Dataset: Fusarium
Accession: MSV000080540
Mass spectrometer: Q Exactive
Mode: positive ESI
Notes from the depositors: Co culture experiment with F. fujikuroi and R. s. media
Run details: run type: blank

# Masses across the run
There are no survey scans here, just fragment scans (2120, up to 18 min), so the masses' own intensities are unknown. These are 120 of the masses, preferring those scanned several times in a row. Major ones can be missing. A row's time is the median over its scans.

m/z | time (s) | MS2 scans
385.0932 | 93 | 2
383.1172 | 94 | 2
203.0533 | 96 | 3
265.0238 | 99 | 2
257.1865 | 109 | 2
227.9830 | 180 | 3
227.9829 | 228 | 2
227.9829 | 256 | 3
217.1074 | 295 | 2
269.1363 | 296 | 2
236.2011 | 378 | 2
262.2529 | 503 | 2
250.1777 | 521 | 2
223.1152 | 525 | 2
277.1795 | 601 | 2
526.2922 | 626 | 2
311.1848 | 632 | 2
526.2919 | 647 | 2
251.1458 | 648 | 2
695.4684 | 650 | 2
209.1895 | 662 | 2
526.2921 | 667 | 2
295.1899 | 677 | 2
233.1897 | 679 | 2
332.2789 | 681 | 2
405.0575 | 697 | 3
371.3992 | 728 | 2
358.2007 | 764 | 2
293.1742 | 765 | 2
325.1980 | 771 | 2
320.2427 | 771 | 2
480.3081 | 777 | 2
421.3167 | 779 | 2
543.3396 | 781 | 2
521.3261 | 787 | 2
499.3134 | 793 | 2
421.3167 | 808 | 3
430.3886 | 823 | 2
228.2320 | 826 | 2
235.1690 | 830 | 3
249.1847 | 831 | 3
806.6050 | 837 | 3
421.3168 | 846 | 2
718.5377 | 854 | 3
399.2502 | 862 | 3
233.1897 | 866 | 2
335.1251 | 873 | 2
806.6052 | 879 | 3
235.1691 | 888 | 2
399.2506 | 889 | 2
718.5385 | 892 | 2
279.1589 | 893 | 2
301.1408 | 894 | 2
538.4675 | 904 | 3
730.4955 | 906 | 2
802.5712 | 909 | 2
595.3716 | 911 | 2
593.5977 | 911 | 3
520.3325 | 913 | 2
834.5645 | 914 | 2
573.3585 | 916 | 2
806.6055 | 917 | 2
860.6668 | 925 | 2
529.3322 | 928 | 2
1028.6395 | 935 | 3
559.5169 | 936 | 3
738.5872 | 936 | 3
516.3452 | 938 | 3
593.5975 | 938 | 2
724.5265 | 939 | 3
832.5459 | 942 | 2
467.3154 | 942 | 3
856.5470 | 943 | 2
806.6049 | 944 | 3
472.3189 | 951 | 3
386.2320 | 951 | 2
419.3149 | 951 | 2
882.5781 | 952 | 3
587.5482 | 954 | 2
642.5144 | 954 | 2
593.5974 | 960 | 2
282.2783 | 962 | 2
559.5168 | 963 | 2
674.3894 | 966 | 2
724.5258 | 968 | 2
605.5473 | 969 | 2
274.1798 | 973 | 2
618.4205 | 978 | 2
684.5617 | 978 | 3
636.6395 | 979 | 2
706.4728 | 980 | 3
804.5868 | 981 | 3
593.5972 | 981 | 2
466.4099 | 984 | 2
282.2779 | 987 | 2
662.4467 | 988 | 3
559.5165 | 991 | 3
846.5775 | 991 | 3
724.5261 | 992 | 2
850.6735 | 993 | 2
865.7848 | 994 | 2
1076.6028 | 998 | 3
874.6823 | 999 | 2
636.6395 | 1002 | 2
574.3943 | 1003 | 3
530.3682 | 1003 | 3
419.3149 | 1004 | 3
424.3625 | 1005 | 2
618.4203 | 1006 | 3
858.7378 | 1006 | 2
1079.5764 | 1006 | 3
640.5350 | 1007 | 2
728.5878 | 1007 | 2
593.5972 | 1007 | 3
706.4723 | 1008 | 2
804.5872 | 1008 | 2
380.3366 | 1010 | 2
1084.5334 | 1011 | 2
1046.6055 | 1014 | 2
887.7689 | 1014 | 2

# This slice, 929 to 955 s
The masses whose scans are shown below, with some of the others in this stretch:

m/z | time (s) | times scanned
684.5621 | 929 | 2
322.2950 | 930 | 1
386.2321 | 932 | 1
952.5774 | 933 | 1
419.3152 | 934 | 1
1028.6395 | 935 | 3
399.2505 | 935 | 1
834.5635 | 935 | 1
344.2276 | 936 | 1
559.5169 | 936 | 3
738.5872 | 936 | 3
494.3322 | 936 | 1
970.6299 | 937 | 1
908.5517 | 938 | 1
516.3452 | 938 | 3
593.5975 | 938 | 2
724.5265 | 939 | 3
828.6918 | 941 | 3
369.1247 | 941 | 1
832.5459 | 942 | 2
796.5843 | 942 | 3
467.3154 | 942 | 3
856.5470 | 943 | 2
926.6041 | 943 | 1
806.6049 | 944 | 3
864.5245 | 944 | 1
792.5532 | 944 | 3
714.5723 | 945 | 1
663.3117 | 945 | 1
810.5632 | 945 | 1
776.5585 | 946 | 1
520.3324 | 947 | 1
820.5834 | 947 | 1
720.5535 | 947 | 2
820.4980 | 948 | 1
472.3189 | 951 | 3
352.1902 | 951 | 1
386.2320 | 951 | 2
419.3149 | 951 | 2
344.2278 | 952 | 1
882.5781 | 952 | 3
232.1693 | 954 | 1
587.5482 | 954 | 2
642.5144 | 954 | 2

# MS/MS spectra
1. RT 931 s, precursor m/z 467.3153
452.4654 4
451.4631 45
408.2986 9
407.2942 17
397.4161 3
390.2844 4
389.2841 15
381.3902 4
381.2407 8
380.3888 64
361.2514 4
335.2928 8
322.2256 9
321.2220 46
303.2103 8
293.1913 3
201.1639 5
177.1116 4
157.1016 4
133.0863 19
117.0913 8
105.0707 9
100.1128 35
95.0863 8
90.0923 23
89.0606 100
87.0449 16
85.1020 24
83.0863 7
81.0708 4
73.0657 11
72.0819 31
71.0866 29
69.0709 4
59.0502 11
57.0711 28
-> Mass differences fit C2H4O2 to 407.2942. Low-mass fragments fit 105.0707 C8H9+, 100.1128 C6H14N+, 95.0863 C7H11+, 90.0923 C4H12NO+, 89.0606 C4H9O2+, 87.0449 C4H7O2+, 85.1020 C6H13+, 83.0863 C6H11+, 73.0657 C4H9O+, 72.0819 C4H10N+, 71.0866 C5H11+, 59.0502 C3H7O+. Often a marker: 89.0606 (polyethylene glycol unit); isomers are possible. Formula: undetermined. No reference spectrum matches.

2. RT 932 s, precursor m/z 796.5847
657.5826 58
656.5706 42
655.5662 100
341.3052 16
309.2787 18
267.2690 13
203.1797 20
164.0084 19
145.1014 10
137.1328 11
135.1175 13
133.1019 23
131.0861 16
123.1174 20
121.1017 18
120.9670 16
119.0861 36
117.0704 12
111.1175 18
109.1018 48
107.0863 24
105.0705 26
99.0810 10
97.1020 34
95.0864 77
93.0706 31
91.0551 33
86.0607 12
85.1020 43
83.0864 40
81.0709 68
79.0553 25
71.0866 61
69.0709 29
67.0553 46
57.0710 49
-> Level 3: PE 40:4 | C45H82NO8P | [M+H]+.
Assigned peaks: 57.0710: C4H9+; 67.0553: C5H7+; 69.0709: C5H9+; 71.0866: C5H11+; 79.0553: C6H7+; 81.0709: C6H9+; 83.0864: C6H11+; 85.1020: C6H13+; 86.0607: C4H8NO+; 91.0551: C7H7+; 93.0706: C7H9+; 95.0864: C7H11+; 97.1020: C7H13+; 99.0810: C6H11O+; 105.0705: C8H9+; 107.0863: C8H11+; 109.1018: C8H13+; 111.1175: C8H15+; 117.0704: C9H9+; 119.0861: C9H11+; 121.1017: C9H13+; 123.1174: C9H15+; 131.0861: C10H11+; 133.1019: C10H13+; 135.1175: C10H15+; 137.1328: C10H17+; 145.1014: C11H13+; 203.1797: C15H23+; 267.2690: C18H35O+; 309.2787: C20H37O2+; 341.3052: C21H41O3+; 655.5662: C43H75O4+; 657.5826: C43H77O4+

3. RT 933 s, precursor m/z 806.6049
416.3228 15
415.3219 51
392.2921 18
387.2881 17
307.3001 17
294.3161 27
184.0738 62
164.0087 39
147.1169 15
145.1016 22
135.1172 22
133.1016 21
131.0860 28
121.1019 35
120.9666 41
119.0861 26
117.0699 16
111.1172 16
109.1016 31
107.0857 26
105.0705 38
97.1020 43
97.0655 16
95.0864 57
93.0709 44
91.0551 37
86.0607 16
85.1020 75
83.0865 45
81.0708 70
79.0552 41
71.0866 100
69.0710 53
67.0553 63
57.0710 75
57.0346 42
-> The ion is C47H85NO7P+. This ion alone may not settle the call. Estimated probability 0.93.
Assigned peaks: 57.0346: C3H5O+; 57.0710: C4H9+; 67.0553: C5H7+; 69.0710: C5H9+; 71.0866: C5H11+; 79.0552: C6H7+; 81.0708: C6H9+; 83.0865: C6H11+; 85.1020: C6H13+; 86.0607: C4H8NO+; 91.0551: C7H7+; 93.0709: C7H9+; 95.0864: C7H11+; 97.0655: C6H9O+; 97.1020: C7H13+; 105.0705: C8H9+; 107.0857: C8H11+; 109.1016: C8H13+; 111.1172: C8H15+; 117.0699: C9H9+; 119.0861: C9H11+; 121.1019: C9H13+; 131.0860: C10H11+; 133.1016: C10H13+; 135.1172: C10H15+; 145.1016: C11H13+; 147.1169: C11H15+; 184.0738: C5H15NO4P+; 294.3161: C20H40N+; 307.3001: C21H39O+; 392.2921: C20H43NO4P+; 415.3219: C27H43O3+

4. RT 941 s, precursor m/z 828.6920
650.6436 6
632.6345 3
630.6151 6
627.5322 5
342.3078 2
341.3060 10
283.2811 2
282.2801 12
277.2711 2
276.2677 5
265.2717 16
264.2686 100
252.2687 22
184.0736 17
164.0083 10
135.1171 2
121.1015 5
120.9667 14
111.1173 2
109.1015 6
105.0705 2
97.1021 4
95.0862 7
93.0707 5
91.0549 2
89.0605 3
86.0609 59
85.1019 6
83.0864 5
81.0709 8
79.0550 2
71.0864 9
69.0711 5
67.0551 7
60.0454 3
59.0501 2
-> [M+H]+ of HexCer 42:1;O3, C48H93NO9. Estimated probability 0.91.
Assigned peaks: 67.0551: C5H7+; 69.0711: C5H9+; 71.0864: C5H11+; 81.0709: C6H9+; 83.0864: C6H11+; 85.1019: C6H13+; 86.0609: C4H8NO+; 93.0707: C7H9+; 95.0862: C7H11+; 97.1021: C7H13+; 109.1015: C8H13+; 121.1015: C9H13+; 252.2687: C17H34N+; 264.2686: C18H34N+; 282.2801: C18H36NO+; 341.3060: C21H41O3+; 650.6436: C42H84NO3+

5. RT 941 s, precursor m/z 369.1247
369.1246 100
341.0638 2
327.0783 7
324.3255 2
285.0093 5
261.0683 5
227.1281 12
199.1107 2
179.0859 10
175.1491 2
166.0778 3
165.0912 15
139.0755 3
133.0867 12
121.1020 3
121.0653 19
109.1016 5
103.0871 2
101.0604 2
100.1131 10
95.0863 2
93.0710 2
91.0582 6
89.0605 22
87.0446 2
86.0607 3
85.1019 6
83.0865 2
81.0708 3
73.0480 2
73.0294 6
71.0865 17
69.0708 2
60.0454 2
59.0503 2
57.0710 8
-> Mass differences fit C3H6 to 327.0783. Low-mass fragments fit 133.0867 C6H13O3+, 121.1020 C9H13+, 121.0653 C8H9O+, 109.1016 C8H13+, 103.0871 C4H11N2O+, 101.0604 C5H9O2+, 100.1131 C6H14N+, 95.0863 C7H11+, 93.0710 C7H9+, 89.0605 C4H9O2+, 87.0446 C4H7O2+, 86.0607 C4H8NO+, 85.1019 C6H13+, 83.0865 C6H11+, 81.0708 C6H9+, 73.0294 C3H5O2+, 71.0865 C5H11+, 69.0708 C5H9+, 60.0454 C2H6NO+. Often a marker: 133.0867 (polyethylene glycol unit), 89.0605 (polyethylene glycol unit); isomers are possible. Formula: undetermined. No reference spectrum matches.

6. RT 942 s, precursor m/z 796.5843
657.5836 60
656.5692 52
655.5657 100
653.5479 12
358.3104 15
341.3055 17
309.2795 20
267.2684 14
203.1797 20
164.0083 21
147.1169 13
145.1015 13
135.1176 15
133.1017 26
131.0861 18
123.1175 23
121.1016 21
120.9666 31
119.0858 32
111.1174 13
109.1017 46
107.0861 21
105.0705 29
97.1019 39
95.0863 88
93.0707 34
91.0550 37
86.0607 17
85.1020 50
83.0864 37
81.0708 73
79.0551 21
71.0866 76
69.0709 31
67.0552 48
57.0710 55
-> PE 40:4, C45H82NO8P, [M+H]+; phosphatidylethanolamine by its class-specific fragments. Sum composition; the individual chains are not resolved.
Assigned peaks: 57.0710: C4H9+; 67.0552: C5H7+; 69.0709: C5H9+; 71.0866: C5H11+; 79.0551: C6H7+; 81.0708: C6H9+; 83.0864: C6H11+; 85.1020: C6H13+; 86.0607: C4H8NO+; 91.0550: C7H7+; 93.0707: C7H9+; 95.0863: C7H11+; 97.1019: C7H13+; 105.0705: C8H9+; 107.0861: C8H11+; 109.1017: C8H13+; 111.1174: C8H15+; 119.0858: C9H11+; 121.1016: C9H13+; 123.1175: C9H15+; 131.0861: C10H11+; 133.1017: C10H13+; 135.1176: C10H15+; 145.1015: C11H13+; 147.1169: C11H15+; 203.1797: C15H23+; 267.2684: C18H35O+; 309.2795: C20H37O2+; 341.3055: C21H41O3+; 358.3104: C24H40NO+; 655.5657: C43H75O4+; 657.5836: C43H77O4+

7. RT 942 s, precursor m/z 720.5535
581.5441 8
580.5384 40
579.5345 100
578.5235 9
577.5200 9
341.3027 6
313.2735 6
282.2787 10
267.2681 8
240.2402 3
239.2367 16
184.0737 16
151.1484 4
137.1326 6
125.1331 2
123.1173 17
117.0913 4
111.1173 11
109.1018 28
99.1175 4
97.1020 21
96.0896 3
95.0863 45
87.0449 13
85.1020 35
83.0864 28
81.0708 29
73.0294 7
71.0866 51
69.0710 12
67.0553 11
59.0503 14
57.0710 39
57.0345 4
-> The ion is C39H79NO8P+. Estimated probability 1.00. Class: Glycerophospholipids.
Assigned peaks: 57.0710: C4H9+; 59.0503: C3H7O+; 67.0553: C5H7+; 69.0710: C5H9+; 71.0866: C5H11+; 73.0294: C3H5O2+; 81.0708: C6H9+; 83.0864: C6H11+; 85.1020: C6H13+; 87.0449: C4H7O2+; 95.0863: C7H11+; 97.1020: C7H13+; 109.1018: C8H13+; 111.1173: C8H15+; 123.1173: C9H15+; 137.1326: C10H17+; 151.1484: C11H19+; 184.0737: C5H15NO4P+; 239.2367: C16H31O+; 267.2681: C18H35O+; 282.2787: C18H36NO+; 313.2735: C19H37O3+; 577.5200: C37H69O4+; 579.5345: C37H71O4+

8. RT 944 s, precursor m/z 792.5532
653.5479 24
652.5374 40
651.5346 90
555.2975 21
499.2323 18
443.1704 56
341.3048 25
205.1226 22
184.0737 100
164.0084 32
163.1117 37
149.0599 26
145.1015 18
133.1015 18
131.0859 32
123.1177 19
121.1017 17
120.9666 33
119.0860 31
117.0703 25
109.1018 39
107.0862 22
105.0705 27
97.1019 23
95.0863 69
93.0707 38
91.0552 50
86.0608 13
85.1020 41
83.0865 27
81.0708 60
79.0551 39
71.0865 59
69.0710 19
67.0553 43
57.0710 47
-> The ion is C45H79NO8P+. Estimated probability 0.99. Class: Glycerophospholipids.
Assigned peaks: 57.0710: C4H9+; 67.0553: C5H7+; 69.0710: C5H9+; 71.0865: C5H11+; 79.0551: C6H7+; 81.0708: C6H9+; 83.0865: C6H11+; 85.1020: C6H13+; 86.0608: C4H8NO+; 91.0552: C7H7+; 93.0707: C7H9+; 95.0863: C7H11+; 97.1019: C7H13+; 105.0705: C8H9+; 107.0862: C8H11+; 109.1018: C8H13+; 117.0703: C9H9+; 119.0860: C9H11+; 121.1017: C9H13+; 123.1177: C9H15+; 131.0859: C10H11+; 133.1015: C10H13+; 145.1015: C11H13+; 149.0599: C9H9O2+; 163.1117: C11H15O+; 184.0737: C5H15NO4P+; 205.1226: C13H17O2+; 341.3048: C21H41O3+; 443.1704: C20H30NO8P+•; 499.2323: C24H38NO8P+•; 555.2975: C28H46NO8P+•

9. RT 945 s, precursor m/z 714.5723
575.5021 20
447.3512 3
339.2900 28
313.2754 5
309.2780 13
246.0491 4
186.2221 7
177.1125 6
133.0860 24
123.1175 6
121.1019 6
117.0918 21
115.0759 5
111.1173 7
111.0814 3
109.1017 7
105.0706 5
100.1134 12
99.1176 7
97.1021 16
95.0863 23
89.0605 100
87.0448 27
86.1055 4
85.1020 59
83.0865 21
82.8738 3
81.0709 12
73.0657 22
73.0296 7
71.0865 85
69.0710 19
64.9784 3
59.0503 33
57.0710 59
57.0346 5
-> Likely formula C37H76O11 ([M+NH4]+, ion C37H80NO11+). Estimated probability 0.96.
Assigned peaks: 57.0346: C3H5O+; 57.0710: C4H9+; 59.0503: C3H7O+; 69.0710: C5H9+; 71.0865: C5H11+; 73.0296: C3H5O2+; 73.0657: C4H9O+; 81.0709: C6H9+; 83.0865: C6H11+; 85.1020: C6H13+; 87.0448: C4H7O2+; 95.0863: C7H11+; 97.1021: C7H13+; 99.1176: C7H15+; 105.0706: C8H9+; 109.1017: C8H13+; 111.1173: C8H15+; 115.0759: C6H11O2+; 117.0918: C6H13O2+; 121.1019: C9H13+; 123.1175: C9H15+; 186.2221: C12H28N+; 313.2754: C19H37O3+; 339.2900: C21H39O3+
Ranked candidates for C37H76O11 [M+NH4]+: CCCCCCCCCCCCCCCCCOCCOCCOCCOCCOCCOCCOCCOCCOCCOCCO (0.10); not listed (0.90)

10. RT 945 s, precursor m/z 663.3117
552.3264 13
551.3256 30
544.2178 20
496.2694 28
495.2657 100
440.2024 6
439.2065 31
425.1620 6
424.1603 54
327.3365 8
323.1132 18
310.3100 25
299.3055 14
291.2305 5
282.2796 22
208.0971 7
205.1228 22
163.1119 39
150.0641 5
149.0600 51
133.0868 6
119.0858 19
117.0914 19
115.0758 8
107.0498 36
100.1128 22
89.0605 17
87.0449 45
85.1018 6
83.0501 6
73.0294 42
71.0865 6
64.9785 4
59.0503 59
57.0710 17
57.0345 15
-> Low-mass fragments fit 133.0868 C6H13O3+, 119.0858 C9H11+, 117.0914 C6H13O2+, 115.0758 C6H11O2+, 107.0498 C7H7O+, 100.1128 C6H14N+, 89.0605 C4H9O2+, 87.0449 C4H7O2+, 85.1018 C6H13+, 83.0501 C5H7O+, 73.0294 C3H5O2+, 71.0865 C5H11+, 57.0345 C3H5O+. Often a marker: 89.0605 (polyethylene glycol unit); isomers are possible. Formula: undetermined. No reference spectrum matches.

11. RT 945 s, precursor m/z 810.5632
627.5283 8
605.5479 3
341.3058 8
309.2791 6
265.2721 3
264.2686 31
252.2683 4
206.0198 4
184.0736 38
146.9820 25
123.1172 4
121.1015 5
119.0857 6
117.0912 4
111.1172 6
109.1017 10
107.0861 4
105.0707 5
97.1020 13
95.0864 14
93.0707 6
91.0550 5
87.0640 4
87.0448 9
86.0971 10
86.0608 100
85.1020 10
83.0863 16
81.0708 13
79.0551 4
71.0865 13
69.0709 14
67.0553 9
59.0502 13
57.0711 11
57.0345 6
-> Best ion formula, uncertain: C45H81NO9P+. This ion alone may not settle the call. Estimated probability 0.65.
Assigned peaks: 57.0345: C3H5O+; 59.0502: C3H7O+; 67.0553: C5H7+; 69.0709: C5H9+; 71.0865: C5H11+; 79.0551: C6H7+; 81.0708: C6H9+; 83.0863: C6H11+; 85.1020: C6H13+; 86.0608: C4H8NO+; 86.0971: C5H12N+; 87.0448: C4H7O2+; 91.0550: C7H7+; 93.0707: C7H9+; 95.0864: C7H11+; 97.1020: C7H13+; 105.0707: C8H9+; 109.1017: C8H13+; 111.1172: C8H15+; 117.0912: C6H13O2+; 119.0857: C9H11+; 121.1015: C9H13+; 123.1172: C9H15+; 184.0736: C5H15NO4P+; 252.2683: C17H34N+; 264.2686: C18H34N+; 309.2791: C20H37O2+; 341.3058: C21H41O3+

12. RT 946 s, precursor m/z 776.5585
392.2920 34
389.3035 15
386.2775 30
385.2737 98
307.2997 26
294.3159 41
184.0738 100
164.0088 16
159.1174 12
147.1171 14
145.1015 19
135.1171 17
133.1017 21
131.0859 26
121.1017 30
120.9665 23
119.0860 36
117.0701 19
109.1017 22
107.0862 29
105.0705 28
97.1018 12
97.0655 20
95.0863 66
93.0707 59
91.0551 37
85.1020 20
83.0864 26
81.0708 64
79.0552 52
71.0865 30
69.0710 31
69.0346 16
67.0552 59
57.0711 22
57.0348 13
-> The ion is C45H79NO7P+. Estimated probability 1.00. Class: Glycerophospholipids.
Assigned peaks: 67.0552: C5H7+; 69.0346: C4H5O+; 69.0710: C5H9+; 71.0865: C5H11+; 79.0552: C6H7+; 81.0708: C6H9+; 83.0864: C6H11+; 85.1020: C6H13+; 91.0551: C7H7+; 93.0707: C7H9+; 95.0863: C7H11+; 97.0655: C6H9O+; 97.1018: C7H13+; 105.0705: C8H9+; 107.0862: C8H11+; 109.1017: C8H13+; 117.0701: C9H9+; 119.0860: C9H11+; 121.1017: C9H13+; 131.0859: C10H11+; 133.1017: C10H13+; 135.1171: C10H15+; 145.1015: C11H13+; 147.1171: C11H15+; 159.1174: C12H15+; 184.0738: C5H15NO4P+; 294.3159: C20H40N+; 307.2997: C21H39O+; 392.2920: C20H43NO4P+

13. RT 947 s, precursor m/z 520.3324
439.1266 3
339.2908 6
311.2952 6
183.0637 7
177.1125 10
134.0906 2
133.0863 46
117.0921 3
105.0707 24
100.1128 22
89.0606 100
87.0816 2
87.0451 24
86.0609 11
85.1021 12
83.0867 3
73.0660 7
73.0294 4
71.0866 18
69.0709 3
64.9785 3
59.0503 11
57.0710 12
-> Best ion formula, uncertain: C22H50NO12+. Estimated probability 0.82.
Assigned peaks: 57.0710: C4H9+; 59.0503: C3H7O+; 71.0866: C5H11+; 73.0660: C4H9O+; 85.1021: C6H13+; 87.0451: C4H7O2+; 89.0606: C4H9O2+; 105.0707: C8H9+; 133.0863: C6H13O3+; 177.1125: C8H17O4+; 311.2952: C20H39O2+; 339.2908: C21H39O3+

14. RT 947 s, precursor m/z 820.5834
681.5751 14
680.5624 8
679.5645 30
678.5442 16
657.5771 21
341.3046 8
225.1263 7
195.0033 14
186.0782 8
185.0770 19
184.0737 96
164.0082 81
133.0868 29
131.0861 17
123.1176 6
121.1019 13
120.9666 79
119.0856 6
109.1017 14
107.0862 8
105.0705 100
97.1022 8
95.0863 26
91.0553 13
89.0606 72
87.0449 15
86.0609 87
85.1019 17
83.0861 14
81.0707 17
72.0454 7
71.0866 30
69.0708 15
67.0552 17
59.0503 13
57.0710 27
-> Best ion formula, uncertain: C47H83NO8P+. Estimated probability 0.58. Class: Glycerophospholipids.
Assigned peaks: 57.0710: C4H9+; 59.0503: C3H7O+; 67.0552: C5H7+; 69.0708: C5H9+; 71.0866: C5H11+; 72.0454: C3H6NO+; 81.0707: C6H9+; 83.0861: C6H11+; 85.1019: C6H13+; 86.0609: C4H8NO+; 87.0449: C4H7O2+; 91.0553: C7H7+; 95.0863: C7H11+; 97.1022: C7H13+; 105.0705: C8H9+; 107.0862: C8H11+; 109.1017: C8H13+; 119.0856: C9H11+; 121.1019: C9H13+; 123.1176: C9H15+; 131.0861: C10H11+; 184.0737: C5H15NO4P+; 225.1263: C9H22O4P+; 341.3046: C21H41O3+; 678.5442: C37H77NO7P+

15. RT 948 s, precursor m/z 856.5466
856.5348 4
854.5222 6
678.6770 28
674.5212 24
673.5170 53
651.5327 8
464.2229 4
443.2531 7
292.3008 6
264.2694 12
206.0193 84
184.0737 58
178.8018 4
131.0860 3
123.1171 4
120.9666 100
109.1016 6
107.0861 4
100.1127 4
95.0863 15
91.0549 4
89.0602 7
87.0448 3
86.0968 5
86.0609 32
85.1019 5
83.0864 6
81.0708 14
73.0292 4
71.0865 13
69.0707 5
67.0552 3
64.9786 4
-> Best ion formula, uncertain: C47H80NNaO9P+. Estimated probability 0.58.
Assigned peaks: 69.0707: C5H9+; 71.0865: C5H11+; 73.0292: C3H5O2+; 81.0708: C6H9+; 83.0864: C6H11+; 85.1019: C6H13+; 86.0609: C4H8NO+; 86.0968: C5H12N+; 91.0549: C7H7+; 95.0863: C7H11+; 100.1127: C6H14N+; 109.1016: C8H13+; 206.0193: C4H10NNaO5P+; 264.2694: C18H34N+; 292.3008: C20H38N+
Ranked candidates for C47H80NO9P [M+Na]+: CCC=CCC=CCC=CCC=CCC=CCC=CCCC(=O)OC(COC(=O)CCCCCCCCCCCCCCCCC)COP(=O)(O)OCC(N)C(C)=O (0.16); not listed (0.84)

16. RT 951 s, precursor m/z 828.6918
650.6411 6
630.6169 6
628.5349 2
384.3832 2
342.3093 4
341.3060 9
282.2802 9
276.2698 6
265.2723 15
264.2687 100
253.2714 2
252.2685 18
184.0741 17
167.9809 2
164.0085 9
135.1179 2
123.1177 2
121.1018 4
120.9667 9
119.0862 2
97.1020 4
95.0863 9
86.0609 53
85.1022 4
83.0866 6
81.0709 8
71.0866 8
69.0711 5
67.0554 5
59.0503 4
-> [M+H]+ of HexCer 42:1;O3, C48H93NO9. Estimated probability 0.91.
Assigned peaks: 59.0503: C3H7O+; 67.0554: C5H7+; 71.0866: C5H11+; 81.0709: C6H9+; 83.0866: C6H11+; 85.1022: C6H13+; 86.0609: C4H8NO+; 95.0863: C7H11+; 121.1018: C9H13+; 252.2685: C17H34N+; 264.2687: C18H34N+; 276.2698: C19H34N+; 282.2802: C18H36NO+; 341.3060: C21H41O3+

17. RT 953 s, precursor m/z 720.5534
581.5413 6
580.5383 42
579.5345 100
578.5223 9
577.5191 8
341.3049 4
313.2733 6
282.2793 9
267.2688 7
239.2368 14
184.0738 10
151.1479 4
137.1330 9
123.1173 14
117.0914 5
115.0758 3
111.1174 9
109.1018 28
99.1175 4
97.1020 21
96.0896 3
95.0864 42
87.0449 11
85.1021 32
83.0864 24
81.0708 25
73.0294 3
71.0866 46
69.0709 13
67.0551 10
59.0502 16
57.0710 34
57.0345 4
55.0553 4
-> The ion is C39H79NO8P+. Estimated probability 1.00.
Assigned peaks: 57.0345: C3H5O+; 57.0710: C4H9+; 59.0502: C3H7O+; 67.0551: C5H7+; 69.0709: C5H9+; 71.0866: C5H11+; 81.0708: C6H9+; 83.0864: C6H11+; 85.1021: C6H13+; 87.0449: C4H7O2+; 95.0864: C7H11+; 97.1020: C7H13+; 109.1018: C8H13+; 111.1174: C8H15+; 117.0914: C6H13O2+; 123.1173: C9H15+; 137.1330: C10H17+; 184.0738: C5H15NO4P+; 239.2368: C16H31O+; 267.2688: C18H35O+; 282.2793: C18H36NO+; 313.2733: C19H37O3+; 577.5191: C37H69O4+; 579.5345: C37H71O4+

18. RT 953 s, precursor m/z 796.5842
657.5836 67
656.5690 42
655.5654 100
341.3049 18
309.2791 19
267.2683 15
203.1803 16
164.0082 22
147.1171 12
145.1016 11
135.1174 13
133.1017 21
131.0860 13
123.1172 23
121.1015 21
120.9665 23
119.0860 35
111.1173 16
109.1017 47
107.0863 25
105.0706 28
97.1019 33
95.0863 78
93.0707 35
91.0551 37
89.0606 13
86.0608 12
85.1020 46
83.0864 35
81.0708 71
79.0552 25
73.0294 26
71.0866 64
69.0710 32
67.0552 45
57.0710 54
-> phosphatidylethanolamine; PE 40:4; C45H82NO8P; [M+H]+. Only the total of carbons and double bonds is known.
Assigned peaks: 57.0710: C4H9+; 67.0552: C5H7+; 69.0710: C5H9+; 71.0866: C5H11+; 73.0294: C3H5O2+; 79.0552: C6H7+; 81.0708: C6H9+; 83.0864: C6H11+; 85.1020: C6H13+; 86.0608: C4H8NO+; 91.0551: C7H7+; 93.0707: C7H9+; 95.0863: C7H11+; 97.1019: C7H13+; 105.0706: C8H9+; 107.0863: C8H11+; 109.1017: C8H13+; 111.1173: C8H15+; 119.0860: C9H11+; 121.1015: C9H13+; 123.1172: C9H15+; 131.0860: C10H11+; 133.1017: C10H13+; 135.1174: C10H15+; 145.1016: C11H13+; 147.1171: C11H15+; 203.1803: C15H23+; 267.2683: C18H35O+; 309.2791: C20H37O2+; 341.3049: C21H41O3+; 655.5654: C43H75O4+; 657.5836: C43H77O4+

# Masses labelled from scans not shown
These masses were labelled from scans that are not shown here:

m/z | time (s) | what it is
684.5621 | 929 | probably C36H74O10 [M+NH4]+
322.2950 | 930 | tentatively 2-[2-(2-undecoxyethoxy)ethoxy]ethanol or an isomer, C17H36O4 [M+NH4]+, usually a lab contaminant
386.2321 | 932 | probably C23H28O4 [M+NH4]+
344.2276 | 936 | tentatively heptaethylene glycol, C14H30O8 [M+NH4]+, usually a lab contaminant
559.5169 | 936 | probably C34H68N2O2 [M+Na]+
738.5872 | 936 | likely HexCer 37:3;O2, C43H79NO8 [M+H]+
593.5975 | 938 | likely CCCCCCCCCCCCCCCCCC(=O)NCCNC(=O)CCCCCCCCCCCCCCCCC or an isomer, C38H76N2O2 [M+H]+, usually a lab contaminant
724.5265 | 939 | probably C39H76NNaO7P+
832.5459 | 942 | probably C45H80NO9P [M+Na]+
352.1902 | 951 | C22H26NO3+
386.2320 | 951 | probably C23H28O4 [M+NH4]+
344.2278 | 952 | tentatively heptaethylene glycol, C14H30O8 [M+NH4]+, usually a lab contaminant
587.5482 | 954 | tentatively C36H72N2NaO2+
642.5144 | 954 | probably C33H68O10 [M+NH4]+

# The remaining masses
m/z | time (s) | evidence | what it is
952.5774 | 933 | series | probably a PEG-type polymer or detergent, one of a series with steps of C2H4O
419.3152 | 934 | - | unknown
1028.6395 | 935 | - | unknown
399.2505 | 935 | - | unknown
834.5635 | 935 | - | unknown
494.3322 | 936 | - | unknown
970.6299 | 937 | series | probably a PEG-type polymer or detergent, one of a series with steps of C2H4O
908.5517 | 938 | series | probably a PEG-type polymer or detergent, one of a series with steps of C2H4O
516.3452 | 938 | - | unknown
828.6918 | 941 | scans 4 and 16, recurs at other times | HexCer 42:1;O3, C48H93NO9 [M+H]+ (perhaps background, or a peak's tail)
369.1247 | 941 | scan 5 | unknown
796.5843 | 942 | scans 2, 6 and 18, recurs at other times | PE 40:4, C45H82NO8P [M+H]+ (perhaps background, or a peak's tail)
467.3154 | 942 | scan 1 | unknown
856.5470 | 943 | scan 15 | tentatively C47H80NNaO9P+
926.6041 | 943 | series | probably a PEG-type polymer or detergent, one of a series with steps of C2H4O
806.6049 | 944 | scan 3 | probably C47H85NO7P+
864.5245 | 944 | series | probably a PEG-type polymer or detergent, one of a series with steps of C2H4O
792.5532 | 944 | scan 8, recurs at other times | C45H79NO8P+ (perhaps background, or a peak's tail)
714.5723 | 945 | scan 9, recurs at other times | probably C37H76O11 [M+NH4]+ (perhaps background, or a peak's tail)
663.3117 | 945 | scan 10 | unknown
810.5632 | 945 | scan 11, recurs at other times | tentatively C45H81NO9P+ (perhaps background, or a peak's tail)
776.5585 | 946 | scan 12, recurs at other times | C45H79NO7P+ (perhaps background, or a peak's tail)
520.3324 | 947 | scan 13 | tentatively C22H50NO12+
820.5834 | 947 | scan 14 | tentatively C47H83NO8P+
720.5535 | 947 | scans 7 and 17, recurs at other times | C39H79NO8P+ (perhaps background, or a peak's tail)
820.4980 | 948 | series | probably a PEG-type polymer or detergent, one of a series with steps of C2H4O
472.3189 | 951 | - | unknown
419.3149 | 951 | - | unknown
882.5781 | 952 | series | probably a PEG-type polymer or detergent, one of a series with steps of C2H4O
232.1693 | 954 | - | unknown